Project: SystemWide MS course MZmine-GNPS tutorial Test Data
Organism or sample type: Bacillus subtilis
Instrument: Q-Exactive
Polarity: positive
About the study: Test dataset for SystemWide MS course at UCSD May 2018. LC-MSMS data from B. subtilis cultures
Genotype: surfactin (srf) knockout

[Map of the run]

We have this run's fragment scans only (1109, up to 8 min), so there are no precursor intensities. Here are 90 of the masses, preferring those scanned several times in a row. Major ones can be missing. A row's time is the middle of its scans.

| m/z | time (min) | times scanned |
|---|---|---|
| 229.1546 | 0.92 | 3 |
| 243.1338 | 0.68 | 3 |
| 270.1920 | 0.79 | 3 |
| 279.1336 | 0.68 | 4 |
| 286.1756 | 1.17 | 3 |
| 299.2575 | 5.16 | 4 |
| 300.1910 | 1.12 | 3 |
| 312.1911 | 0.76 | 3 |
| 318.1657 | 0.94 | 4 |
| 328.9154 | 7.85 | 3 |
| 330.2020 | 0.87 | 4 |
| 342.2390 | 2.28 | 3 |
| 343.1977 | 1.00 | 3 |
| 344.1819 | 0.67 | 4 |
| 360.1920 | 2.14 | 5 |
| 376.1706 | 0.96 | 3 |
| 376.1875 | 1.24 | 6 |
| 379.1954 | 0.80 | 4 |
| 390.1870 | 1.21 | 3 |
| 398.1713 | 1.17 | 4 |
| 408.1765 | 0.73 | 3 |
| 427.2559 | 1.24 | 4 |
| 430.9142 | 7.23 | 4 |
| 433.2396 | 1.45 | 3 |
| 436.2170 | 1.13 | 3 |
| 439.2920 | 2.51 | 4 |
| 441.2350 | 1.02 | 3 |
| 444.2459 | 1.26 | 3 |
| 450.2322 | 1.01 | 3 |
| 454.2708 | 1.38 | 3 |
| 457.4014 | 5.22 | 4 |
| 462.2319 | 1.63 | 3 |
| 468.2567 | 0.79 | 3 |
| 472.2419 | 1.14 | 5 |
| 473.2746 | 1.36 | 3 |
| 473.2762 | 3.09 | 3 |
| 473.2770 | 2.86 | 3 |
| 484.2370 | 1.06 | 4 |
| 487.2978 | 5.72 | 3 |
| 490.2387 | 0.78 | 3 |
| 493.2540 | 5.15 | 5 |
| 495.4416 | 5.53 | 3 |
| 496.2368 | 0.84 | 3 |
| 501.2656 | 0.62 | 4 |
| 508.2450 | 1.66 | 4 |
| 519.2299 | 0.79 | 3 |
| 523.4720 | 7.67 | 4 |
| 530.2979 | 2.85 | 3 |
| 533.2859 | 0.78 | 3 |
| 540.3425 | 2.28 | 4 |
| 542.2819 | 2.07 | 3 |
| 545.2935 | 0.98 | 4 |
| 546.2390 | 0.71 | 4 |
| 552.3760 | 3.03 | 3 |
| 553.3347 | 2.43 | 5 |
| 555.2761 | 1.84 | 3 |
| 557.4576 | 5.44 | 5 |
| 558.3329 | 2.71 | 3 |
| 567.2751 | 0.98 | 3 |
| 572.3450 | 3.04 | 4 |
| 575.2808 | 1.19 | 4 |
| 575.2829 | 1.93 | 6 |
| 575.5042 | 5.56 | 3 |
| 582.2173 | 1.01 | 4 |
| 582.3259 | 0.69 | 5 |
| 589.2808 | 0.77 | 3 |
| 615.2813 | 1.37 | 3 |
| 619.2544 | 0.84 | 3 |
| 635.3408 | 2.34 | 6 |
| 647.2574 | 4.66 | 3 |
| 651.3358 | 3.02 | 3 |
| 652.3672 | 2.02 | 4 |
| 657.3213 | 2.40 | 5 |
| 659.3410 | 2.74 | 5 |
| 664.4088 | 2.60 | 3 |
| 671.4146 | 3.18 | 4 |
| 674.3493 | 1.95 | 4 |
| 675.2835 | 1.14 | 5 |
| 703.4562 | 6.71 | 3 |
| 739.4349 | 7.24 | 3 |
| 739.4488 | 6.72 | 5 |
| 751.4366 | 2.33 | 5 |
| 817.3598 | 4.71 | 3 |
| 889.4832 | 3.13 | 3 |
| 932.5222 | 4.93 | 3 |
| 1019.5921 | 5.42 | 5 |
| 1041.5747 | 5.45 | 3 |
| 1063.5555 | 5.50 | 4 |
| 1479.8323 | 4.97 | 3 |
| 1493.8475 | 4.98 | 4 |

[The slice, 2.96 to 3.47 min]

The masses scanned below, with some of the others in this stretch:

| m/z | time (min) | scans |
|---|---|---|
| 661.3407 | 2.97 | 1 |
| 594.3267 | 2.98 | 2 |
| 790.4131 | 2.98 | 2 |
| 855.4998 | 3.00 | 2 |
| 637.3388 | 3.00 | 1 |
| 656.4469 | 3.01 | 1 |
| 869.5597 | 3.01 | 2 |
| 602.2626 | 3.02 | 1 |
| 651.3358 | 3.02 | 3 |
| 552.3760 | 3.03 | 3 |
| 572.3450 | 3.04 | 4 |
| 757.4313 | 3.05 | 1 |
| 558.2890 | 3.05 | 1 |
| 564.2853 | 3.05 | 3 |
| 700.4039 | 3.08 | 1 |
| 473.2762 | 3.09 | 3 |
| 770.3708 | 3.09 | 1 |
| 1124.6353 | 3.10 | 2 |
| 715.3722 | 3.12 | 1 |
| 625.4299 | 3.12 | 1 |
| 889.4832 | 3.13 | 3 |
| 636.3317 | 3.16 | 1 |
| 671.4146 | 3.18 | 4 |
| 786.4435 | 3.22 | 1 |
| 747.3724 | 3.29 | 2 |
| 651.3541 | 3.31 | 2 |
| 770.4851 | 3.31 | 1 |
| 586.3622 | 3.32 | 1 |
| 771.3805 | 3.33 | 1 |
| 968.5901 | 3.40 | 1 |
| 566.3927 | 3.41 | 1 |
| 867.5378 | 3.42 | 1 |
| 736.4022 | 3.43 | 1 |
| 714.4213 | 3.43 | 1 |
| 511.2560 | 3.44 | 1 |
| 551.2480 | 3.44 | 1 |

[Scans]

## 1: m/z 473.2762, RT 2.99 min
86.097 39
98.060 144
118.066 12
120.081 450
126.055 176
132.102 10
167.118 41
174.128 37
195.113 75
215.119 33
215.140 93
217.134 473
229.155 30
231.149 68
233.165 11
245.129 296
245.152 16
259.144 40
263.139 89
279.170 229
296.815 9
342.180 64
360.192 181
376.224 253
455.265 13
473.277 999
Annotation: C25H37N4O5+; most likely C25H36N4O5 as [M+H]+. No structure assigned. Estimated probability 0.99. Likely class: Polypeptides.
Fragment ions:
- m/z 473.277 C25H37N4O5+ precursor
- m/z 376.224 C20H30N3O4+ (loss of C5H7NO)
- m/z 360.192 C19H26N3O4+
- m/z 342.180 C19H24N3O3+
- m/z 279.170 C15H23N2O3+
- m/z 263.139 C14H19N2O3+
- m/z 259.144 C15H19N2O2+
- m/z 245.129 C14H17N2O2+
- m/z 231.149 C14H19N2O+
- m/z 229.155 C11H21N2O3+
- m/z 217.134 C13H17N2O+
- m/z 215.140 C10H19N2O3+
- m/z 215.119 C13H15N2O+
- m/z 195.113 C10H15N2O2+
- m/z 174.128 C12H16N+
- m/z 167.118 C9H15N2O+
- m/z 126.055 C6H8NO2+
- m/z 120.081 C8H10N+
- m/z 98.060 C5H8NO+
- m/z 86.097 C5H12N+
Ranked candidates for C25H36N4O5 [M+H]+:
- CC(C)CC(NC(=O)C(Cc1ccccc1)NC(=O)C1CCCN1C(=O)C1CCCN1)C(=O)O (in silico) (0.09)
- CCC(C)C(NC(=O)C(Cc1ccccc1)NC(=O)C1CCCN1C(=O)C1CCCN1)C(=O)O (in silico) (0.06)
- not listed (0.85)

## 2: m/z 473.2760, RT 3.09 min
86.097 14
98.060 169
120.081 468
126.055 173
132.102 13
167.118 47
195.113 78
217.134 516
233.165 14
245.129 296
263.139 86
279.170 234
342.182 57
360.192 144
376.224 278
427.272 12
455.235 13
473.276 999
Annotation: C25H37N4O5+; most likely C25H36N4O5 as [M+H]+. No structure assigned. Estimated probability 0.98. Likely class: Polypeptides.
Fragment ions:
- m/z 473.276 C25H37N4O5+ precursor
- m/z 376.224 C20H30N3O4+ (loss of C5H7NO)
- m/z 360.192 C19H26N3O4+
- m/z 342.182 C19H24N3O3+
- m/z 279.170 C15H23N2O3+
- m/z 263.139 C14H19N2O3+
- m/z 245.129 C14H17N2O2+
- m/z 217.134 C13H17N2O+
- m/z 195.113 C10H15N2O2+
- m/z 167.118 C9H15N2O+
- m/z 126.055 C6H8NO2+
- m/z 120.081 C8H10N+
- m/z 98.060 C5H8NO+
Ranked candidates for C25H36N4O5 [M+H]+:
- CCC(C)C(NC(=O)C(Cc1ccccc1)NC(=O)C1CCCN1C(=O)C1CCCN1)C(=O)O (in silico) (0.06)
- CC(C)CC(NC(=O)C(Cc1ccccc1)NC(=O)C1CCCN1C(=O)C1CCCN1)C(=O)O (in silico) (0.05)
- not listed (0.89)

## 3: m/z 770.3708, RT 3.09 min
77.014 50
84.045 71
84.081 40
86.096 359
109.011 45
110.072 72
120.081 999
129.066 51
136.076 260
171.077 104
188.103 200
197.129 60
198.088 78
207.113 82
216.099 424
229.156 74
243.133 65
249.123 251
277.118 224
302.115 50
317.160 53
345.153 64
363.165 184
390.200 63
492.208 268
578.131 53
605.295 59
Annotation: By mass alone: 136.076 C8H10NO+, 129.066 C5H9N2O2+, 120.081 C8H10N+, 86.096 C5H12N+, 84.045 C4H6NO+. Commonly read as 136.076 (tyrosine immonium), 120.081 (phenylalanine immonium), 86.096 (leucine or isoleucine immonium), though other structures fit. No confident formula. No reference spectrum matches.

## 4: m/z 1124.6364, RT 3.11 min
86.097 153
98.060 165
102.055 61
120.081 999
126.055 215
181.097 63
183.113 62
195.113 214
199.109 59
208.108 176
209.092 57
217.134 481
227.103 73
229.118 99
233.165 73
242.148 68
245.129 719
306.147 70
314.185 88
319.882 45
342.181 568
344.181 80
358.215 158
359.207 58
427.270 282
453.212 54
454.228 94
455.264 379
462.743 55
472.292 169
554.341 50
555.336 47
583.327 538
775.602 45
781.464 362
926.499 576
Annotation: By mass alone: 120.081 C8H10N+, 102.055 C4H8NO2+, 98.060 C5H8NO+, 86.097 C5H12N+. Commonly read as 120.081 (phenylalanine immonium), 86.097 (leucine or isoleucine immonium), though other structures fit. No confident formula. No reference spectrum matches.

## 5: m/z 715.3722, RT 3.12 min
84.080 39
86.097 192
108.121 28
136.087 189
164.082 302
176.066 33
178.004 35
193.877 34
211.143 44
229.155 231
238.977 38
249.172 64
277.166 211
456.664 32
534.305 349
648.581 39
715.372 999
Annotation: By mass alone: 136.087 C7H10N3+, 86.097 C5H12N+, 84.080 C5H10N+. Commonly read as 86.097 (leucine or isoleucine immonium), though other structures fit. No confident formula. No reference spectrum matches.

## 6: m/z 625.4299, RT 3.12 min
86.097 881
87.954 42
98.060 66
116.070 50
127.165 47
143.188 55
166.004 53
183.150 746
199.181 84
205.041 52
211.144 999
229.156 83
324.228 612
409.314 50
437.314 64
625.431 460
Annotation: C31H57N6O7+; most likely C31H56N6O7 as [M+H]+. No structure assigned. Estimated probability 0.97. Likely class: Polypeptides.
Fragment ions:
- m/z 625.431 C31H57N6O7+ precursor
- m/z 409.314 C17H41N6O5+
- m/z 324.228 C17H30N3O3+
- m/z 229.156 C11H21N2O3+
- m/z 211.144 C11H19N2O2+
- m/z 199.181 C11H23N2O+
- m/z 183.150 C10H19N2O+
- m/z 116.070 C5H10NO2+
- m/z 98.060 C5H8NO+
- m/z 86.097 C5H12N+

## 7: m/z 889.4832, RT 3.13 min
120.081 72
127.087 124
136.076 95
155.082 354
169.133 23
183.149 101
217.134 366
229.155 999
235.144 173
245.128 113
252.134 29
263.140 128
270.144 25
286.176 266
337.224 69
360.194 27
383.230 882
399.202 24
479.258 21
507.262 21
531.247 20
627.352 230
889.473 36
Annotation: [M+H]+ of C46H64N8O10; a weak lead is CCC(C)C(NC(=O)C1CCCN1C(=O)CNC(=O)C1CCCN1C(=O)C(Cc1ccccc1)NC(=O)C1CCCN1C(=O)C(Cc1ccc(O)cc1)NC(=O)C(N)C(C)C)C(=O)O or something close to it. Estimated probability 0.51. Likely class: Carboxylic acids and derivatives.
Fragment ions:
- m/z 889.473 C46H65N8O10+ precursor
- m/z 263.140 C14H19N2O3+
- m/z 245.128 C14H17N2O2+
- m/z 235.144 C13H19N2O2+
- m/z 229.155 C11H21N2O3+
- m/z 217.134 C13H17N2O+
- m/z 183.149 C10H19N2O+
- m/z 155.082 C7H11N2O2+
- m/z 136.076 C8H10NO+
- m/z 127.087 C6H11N2O+
- m/z 120.081 C8H10N+
Ranked candidates for C46H64N8O10 [M+H]+:
- CCC(C)C(NC(=O)C1CCCN1C(=O)CNC(=O)C1CCCN1C(=O)C(Cc1ccccc1)NC(=O)C1CCCN1C(=O)C(Cc1ccc(O)cc1)NC(=O)C(N)C(C)C)C(=O)O (0.37)
- CCC(C)C(NC(=O)C1CCCN1C(=O)CNC(=O)C1CCCN1C(=O)C(Cc1ccccc1)NC(=O)C1CCCN1C(=O)C(NC(=O)C(N)Cc1ccc(O)cc1)C(C)C)C(=O)O (in silico) (0.03)
- not listed (0.60)

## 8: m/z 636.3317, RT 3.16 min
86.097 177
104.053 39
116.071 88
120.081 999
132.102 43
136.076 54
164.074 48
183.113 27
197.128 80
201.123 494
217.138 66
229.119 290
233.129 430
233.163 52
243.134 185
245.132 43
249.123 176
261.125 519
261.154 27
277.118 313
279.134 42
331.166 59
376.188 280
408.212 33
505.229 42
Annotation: By mass alone: 136.076 C8H10NO+, 120.081 C8H10N+, 116.071 C5H10NO2+, 86.097 C5H12N+. Commonly read as 120.081 (phenylalanine immonium), 86.097 (leucine or isoleucine immonium), though other structures fit. No confident formula. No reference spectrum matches.

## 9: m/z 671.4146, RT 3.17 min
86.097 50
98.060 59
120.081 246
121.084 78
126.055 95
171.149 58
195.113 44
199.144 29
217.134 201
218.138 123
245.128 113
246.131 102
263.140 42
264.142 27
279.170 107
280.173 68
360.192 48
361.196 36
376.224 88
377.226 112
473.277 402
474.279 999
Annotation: [M+H]+ of C35H54N6O7; a weak lead is CC(C)CC(NC(=O)C(Cc1ccccc1)NC(=O)C1CCCN1C(=O)C1CCCN1C(=O)C(NC(=O)C(N)C(C)C)C(C)C)C(=O)O or something close to it. Estimated probability 0.56. Likely class: Polypeptides.
Fragment ions:
- m/z 473.277 C25H37N4O5+
- m/z 376.224 C20H30N3O4+
- m/z 360.192 C19H26N3O4+
- m/z 279.170 C15H23N2O3+
- m/z 263.140 C14H19N2O3+
- m/z 245.128 C14H17N2O2+
- m/z 217.134 C13H17N2O+
- m/z 195.113 C10H15N2O2+
- m/z 171.149 C9H19N2O+
- m/z 126.055 C6H8NO2+
- m/z 120.081 C8H10N+
- m/z 98.060 C5H8NO+
- m/z 86.097 C5H12N+

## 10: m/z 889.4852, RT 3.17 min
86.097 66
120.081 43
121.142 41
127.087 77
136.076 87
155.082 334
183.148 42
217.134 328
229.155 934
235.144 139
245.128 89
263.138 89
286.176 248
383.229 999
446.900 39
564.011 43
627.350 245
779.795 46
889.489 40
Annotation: [M+H]+ of C46H64N8O10; a weak lead is CCC(C)C(NC(=O)C1CCCN1C(=O)CNC(=O)C1CCCN1C(=O)C(Cc1ccccc1)NC(=O)C1CCCN1C(=O)C(Cc1ccc(O)cc1)NC(=O)C(N)C(C)C)C(=O)O or something close to it. Estimated probability 0.51. Likely class: Carboxylic acids and derivatives.
Fragment ions:
- m/z 889.489 C46H65N8O10+ precursor
- m/z 263.138 C14H19N2O3+
- m/z 245.128 C14H17N2O2+
- m/z 235.144 C13H19N2O2+
- m/z 229.155 C11H21N2O3+
- m/z 217.134 C13H17N2O+
- m/z 183.148 C10H19N2O+
- m/z 155.082 C7H11N2O2+
- m/z 136.076 C8H10NO+
- m/z 127.087 C6H11N2O+
- m/z 120.081 C8H10N+
- m/z 86.097 C5H12N+
Ranked candidates for C46H64N8O10 [M+H]+:
- CCC(C)C(NC(=O)C1CCCN1C(=O)CNC(=O)C1CCCN1C(=O)C(Cc1ccccc1)NC(=O)C1CCCN1C(=O)C(Cc1ccc(O)cc1)NC(=O)C(N)C(C)C)C(=O)O (0.37)
- CCC(C)C(NC(=O)C1CCCN1C(=O)CNC(=O)C1CCCN1C(=O)C(Cc1ccccc1)NC(=O)C1CCCN1C(=O)C(NC(=O)C(N)Cc1ccc(O)cc1)C(C)C)C(=O)O (in silico) (0.03)
- not listed (0.60)

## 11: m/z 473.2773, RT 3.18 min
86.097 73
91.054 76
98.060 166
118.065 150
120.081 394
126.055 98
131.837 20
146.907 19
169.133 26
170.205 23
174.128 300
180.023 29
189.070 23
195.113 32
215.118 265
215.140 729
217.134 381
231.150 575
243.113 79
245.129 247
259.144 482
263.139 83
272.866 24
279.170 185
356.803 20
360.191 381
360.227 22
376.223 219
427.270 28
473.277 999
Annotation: C25H37N4O5+; most likely C25H36N4O5 as [M+H]+. No structure assigned. Estimated probability 0.96.
Fragment ions:
- m/z 473.277 C25H37N4O5+ precursor
- m/z 376.223 C20H30N3O4+ (loss of C5H7NO)
- m/z 360.191 C19H26N3O4+
- m/z 279.170 C15H23N2O3+
- m/z 263.139 C14H19N2O3+
- m/z 259.144 C15H19N2O2+
- m/z 245.129 C14H17N2O2+
- m/z 243.113 C14H15N2O2+
- m/z 231.150 C14H19N2O+
- m/z 217.134 C13H17N2O+
- m/z 215.140 C10H19N2O3+
- m/z 215.118 C13H15N2O+
- m/z 195.113 C10H15N2O2+
- m/z 174.128 C12H16N+
- m/z 126.055 C6H8NO2+
- m/z 120.081 C8H10N+
- m/z 118.065 C8H8N+
- m/z 98.060 C5H8NO+
- m/z 91.054 C7H7+
- m/z 86.097 C5H12N+
Ranked candidates for C25H36N4O5 [M+H]+:
- CC(C)CC(NC(=O)C(Cc1ccccc1)NC(=O)C1CCCN1C(=O)C1CCCN1)C(=O)O (in silico) (0.09)
- CCC(C)C(NC(=O)C(Cc1ccccc1)NC(=O)C1CCCN1C(=O)C1CCCN1)C(=O)O (in silico) (0.06)
- not listed (0.85)

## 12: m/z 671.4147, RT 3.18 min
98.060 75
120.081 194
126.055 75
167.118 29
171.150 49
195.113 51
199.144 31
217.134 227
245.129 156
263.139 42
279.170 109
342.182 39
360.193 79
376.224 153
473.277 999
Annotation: C35H55N6O7+; most likely C35H54N6O7 as [M+H]+. No structure assigned. Estimated probability 1.00. Likely class: Polypeptides.
Fragment ions:
- m/z 473.277 C25H37N4O5+
- m/z 376.224 C20H30N3O4+
- m/z 360.193 C19H26N3O4+
- m/z 279.170 C15H23N2O3+
- m/z 263.139 C14H19N2O3+
- m/z 245.129 C14H17N2O2+
- m/z 217.134 C13H17N2O+
- m/z 195.113 C10H15N2O2+
- m/z 171.150 C9H19N2O+
- m/z 126.055 C6H8NO2+
- m/z 120.081 C8H10N+
- m/z 98.060 C5H8NO+
Ranked candidates for C35H54N6O7 [M+H]+:
- CC(C)CC(NC(=O)C(Cc1ccccc1)NC(=O)C1CCCN1C(=O)C1CCCN1C(=O)C(NC(=O)C(N)C(C)C)C(C)C)C(=O)O (0.47)
- CCC(C)C(NC(=O)C(Cc1ccccc1)NC(=O)C1CCCN1C(=O)C1CCCN1C(=O)C(NC(=O)C(N)C(C)C)C(C)C)C(=O)O (in silico) (0.03)
- not listed (0.50)

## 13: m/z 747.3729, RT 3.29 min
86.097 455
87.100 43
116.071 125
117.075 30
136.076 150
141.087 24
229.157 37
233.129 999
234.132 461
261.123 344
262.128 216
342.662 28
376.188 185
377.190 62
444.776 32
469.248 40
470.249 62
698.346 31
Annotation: C39H51N6O9+; most likely C39H50N6O9 as [M+H]+. No structure assigned. Estimated probability 0.83.
Fragment ions:
- m/z 470.249 C22H36N3O8+
- m/z 469.248 C30H33N2O3+
- m/z 262.128 C11H20NO6+
- m/z 261.123 C14H17N2O3+
- m/z 233.129 C13H17N2O2+
- m/z 136.076 C8H10NO+
- m/z 116.071 C5H10NO2+
- m/z 86.097 C5H12N+

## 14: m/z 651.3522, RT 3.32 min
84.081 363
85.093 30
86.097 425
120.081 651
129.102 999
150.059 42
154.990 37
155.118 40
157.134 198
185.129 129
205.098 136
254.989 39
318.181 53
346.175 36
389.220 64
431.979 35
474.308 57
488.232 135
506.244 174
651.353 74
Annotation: Ion formula probably C34H47N6O7+. This scan alone may not settle the call. Estimated probability 0.64.
Fragment ions:
- m/z 651.353 C34H47N6O7+ precursor
- m/z 506.244 C32H32N3O3+
- m/z 474.308 C25H40N5O4+
- m/z 318.181 C17H24N3O3+
- m/z 205.098 C11H13N2O2+
- m/z 185.129 C9H17N2O2+
- m/z 157.134 C8H17N2O+
- m/z 155.118 C8H15N2O+
- m/z 129.102 C6H13N2O+
- m/z 120.081 C8H10N+
- m/z 86.097 C5H12N+
- m/z 84.081 C5H10N+

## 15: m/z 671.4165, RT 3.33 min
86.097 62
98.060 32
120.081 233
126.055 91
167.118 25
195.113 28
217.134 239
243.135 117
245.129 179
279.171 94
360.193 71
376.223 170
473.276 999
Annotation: C35H55N6O7+; most likely C35H54N6O7 as [M+H]+. No structure assigned. Estimated probability 0.99.
Fragment ions:
- m/z 473.276 C25H37N4O5+
- m/z 376.223 C20H30N3O4+
- m/z 279.171 C15H23N2O3+
- m/z 245.129 C14H17N2O2+
- m/z 217.134 C13H17N2O+
- m/z 126.055 C6H8NO2+
- m/z 120.081 C8H10N+
- m/z 86.097 C5H12N+
Ranked candidates for C35H54N6O7 [M+H]+:
- CC(C)CC(NC(=O)C(Cc1ccccc1)NC(=O)C1CCCN1C(=O)C1CCCN1C(=O)C(NC(=O)C(N)C(C)C)C(C)C)C(=O)O (0.47)
- CCC(C)C(NC(=O)C(Cc1ccccc1)NC(=O)C1CCCN1C(=O)C1CCCN1C(=O)C(NC(=O)C(N)C(C)C)C(C)C)C(=O)O (in silico) (0.03)
- not listed (0.50)

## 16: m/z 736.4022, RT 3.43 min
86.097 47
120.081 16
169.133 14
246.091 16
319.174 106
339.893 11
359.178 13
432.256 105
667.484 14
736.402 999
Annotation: By mass alone: 120.081 C8H10N+, 86.097 C5H12N+. Commonly read as 120.081 (phenylalanine immonium), 86.097 (leucine or isoleucine immonium), though other structures fit. No confident formula. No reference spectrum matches.

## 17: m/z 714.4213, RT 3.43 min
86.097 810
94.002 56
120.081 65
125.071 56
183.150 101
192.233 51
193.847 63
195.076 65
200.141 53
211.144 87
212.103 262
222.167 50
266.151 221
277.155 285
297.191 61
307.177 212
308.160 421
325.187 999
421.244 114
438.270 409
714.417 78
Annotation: By mass alone: 125.071 C6H9N2O+, 120.081 C8H10N+, 86.097 C5H12N+. Commonly read as 86.097 (leucine or isoleucine immonium), though other structures fit. No confident formula. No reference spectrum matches.

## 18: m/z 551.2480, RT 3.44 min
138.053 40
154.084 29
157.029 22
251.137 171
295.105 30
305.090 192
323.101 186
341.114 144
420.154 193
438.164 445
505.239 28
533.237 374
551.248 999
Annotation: C27H36N4NaO7+; most likely C27H36N4O7 as [M+Na]+. No structure assigned. Estimated probability 0.86.
Fragment ions:
- m/z 551.248 C27H36N4NaO7+ precursor
- m/z 533.237 C27H34N4NaO6+ (loss of H2O)
- m/z 420.154 C21H23N3NaO5+
- m/z 251.137 C11H20N2NaO3+
- m/z 154.084 C6H13NNaO2+
- m/z 138.053 C5H9NNaO2+

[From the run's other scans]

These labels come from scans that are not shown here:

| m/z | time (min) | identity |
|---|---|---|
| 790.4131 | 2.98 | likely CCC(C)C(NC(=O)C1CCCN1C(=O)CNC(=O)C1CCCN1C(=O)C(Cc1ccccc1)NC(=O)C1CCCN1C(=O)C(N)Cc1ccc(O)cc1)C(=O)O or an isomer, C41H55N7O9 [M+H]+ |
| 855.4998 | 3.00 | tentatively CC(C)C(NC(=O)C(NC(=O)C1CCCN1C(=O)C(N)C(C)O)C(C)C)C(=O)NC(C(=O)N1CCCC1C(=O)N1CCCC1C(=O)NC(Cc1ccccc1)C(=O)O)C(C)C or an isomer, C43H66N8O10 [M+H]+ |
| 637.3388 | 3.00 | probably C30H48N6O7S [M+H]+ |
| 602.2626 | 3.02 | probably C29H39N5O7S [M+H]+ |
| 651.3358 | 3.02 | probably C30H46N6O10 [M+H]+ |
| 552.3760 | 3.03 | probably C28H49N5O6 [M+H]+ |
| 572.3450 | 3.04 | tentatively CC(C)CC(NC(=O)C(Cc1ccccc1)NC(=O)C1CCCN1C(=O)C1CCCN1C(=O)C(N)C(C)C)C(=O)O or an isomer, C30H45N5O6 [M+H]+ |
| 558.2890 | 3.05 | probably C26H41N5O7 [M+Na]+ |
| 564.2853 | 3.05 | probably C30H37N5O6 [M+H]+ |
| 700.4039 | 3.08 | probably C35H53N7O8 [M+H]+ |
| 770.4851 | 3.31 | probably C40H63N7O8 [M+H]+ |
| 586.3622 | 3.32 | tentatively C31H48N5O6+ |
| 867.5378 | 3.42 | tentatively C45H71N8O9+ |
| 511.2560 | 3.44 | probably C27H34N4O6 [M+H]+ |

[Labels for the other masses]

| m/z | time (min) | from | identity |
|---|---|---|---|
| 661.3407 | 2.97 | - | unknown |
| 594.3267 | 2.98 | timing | probably [M+Na]+ of the molecule that gives 572.3450 (C30H45N5O6) |
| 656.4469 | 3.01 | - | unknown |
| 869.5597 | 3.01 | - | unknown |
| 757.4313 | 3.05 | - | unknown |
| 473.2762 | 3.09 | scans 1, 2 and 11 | probably C25H36N4O5 [M+H]+ |
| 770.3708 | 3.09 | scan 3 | unknown |
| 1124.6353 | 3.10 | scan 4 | unknown |
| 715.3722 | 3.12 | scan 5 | unknown |
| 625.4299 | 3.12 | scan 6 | probably C31H56N6O7 [M+H]+ |
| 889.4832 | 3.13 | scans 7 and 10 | tentatively CCC(C)C(NC(=O)C1CCCN1C(=O)CNC(=O)C1CCCN1C(=O)C(Cc1ccccc1)NC(=O)C1CCCN1C(=O)C(Cc1ccc(O)cc1)NC(=O)C(N)C(C)C)C(=O)O or an isomer, C46H64N8O10 [M+H]+ |
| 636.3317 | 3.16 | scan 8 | unknown |
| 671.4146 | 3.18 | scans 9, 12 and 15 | tentatively CC(C)CC(NC(=O)C(Cc1ccccc1)NC(=O)C1CCCN1C(=O)C1CCCN1C(=O)C(NC(=O)C(N)C(C)C)C(C)C)C(=O)O or an isomer, C35H54N6O7 [M+H]+ |
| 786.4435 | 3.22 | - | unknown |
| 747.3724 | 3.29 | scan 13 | probably C39H50N6O9 [M+H]+ |
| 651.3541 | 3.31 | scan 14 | tentatively C34H47N6O7+ |
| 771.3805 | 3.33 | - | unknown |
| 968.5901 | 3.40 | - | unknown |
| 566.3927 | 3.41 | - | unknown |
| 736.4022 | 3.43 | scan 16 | unknown |
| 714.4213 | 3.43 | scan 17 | unknown |
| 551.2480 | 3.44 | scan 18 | probably C27H36N4O7 [M+Na]+ |

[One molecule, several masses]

- At 3.04 min, 2 masses probably come from one molecule, tentatively CC(C)CC(NC(=O)C(Cc1ccccc1)NC(=O)C1CCCN1C(=O)C1CCCN1C(=O)C(N)C(C)C)C(=O)O or an isomer (C30H45N5O6): 572.3450 [M+H]+ and 594.3267 [M+Na]+.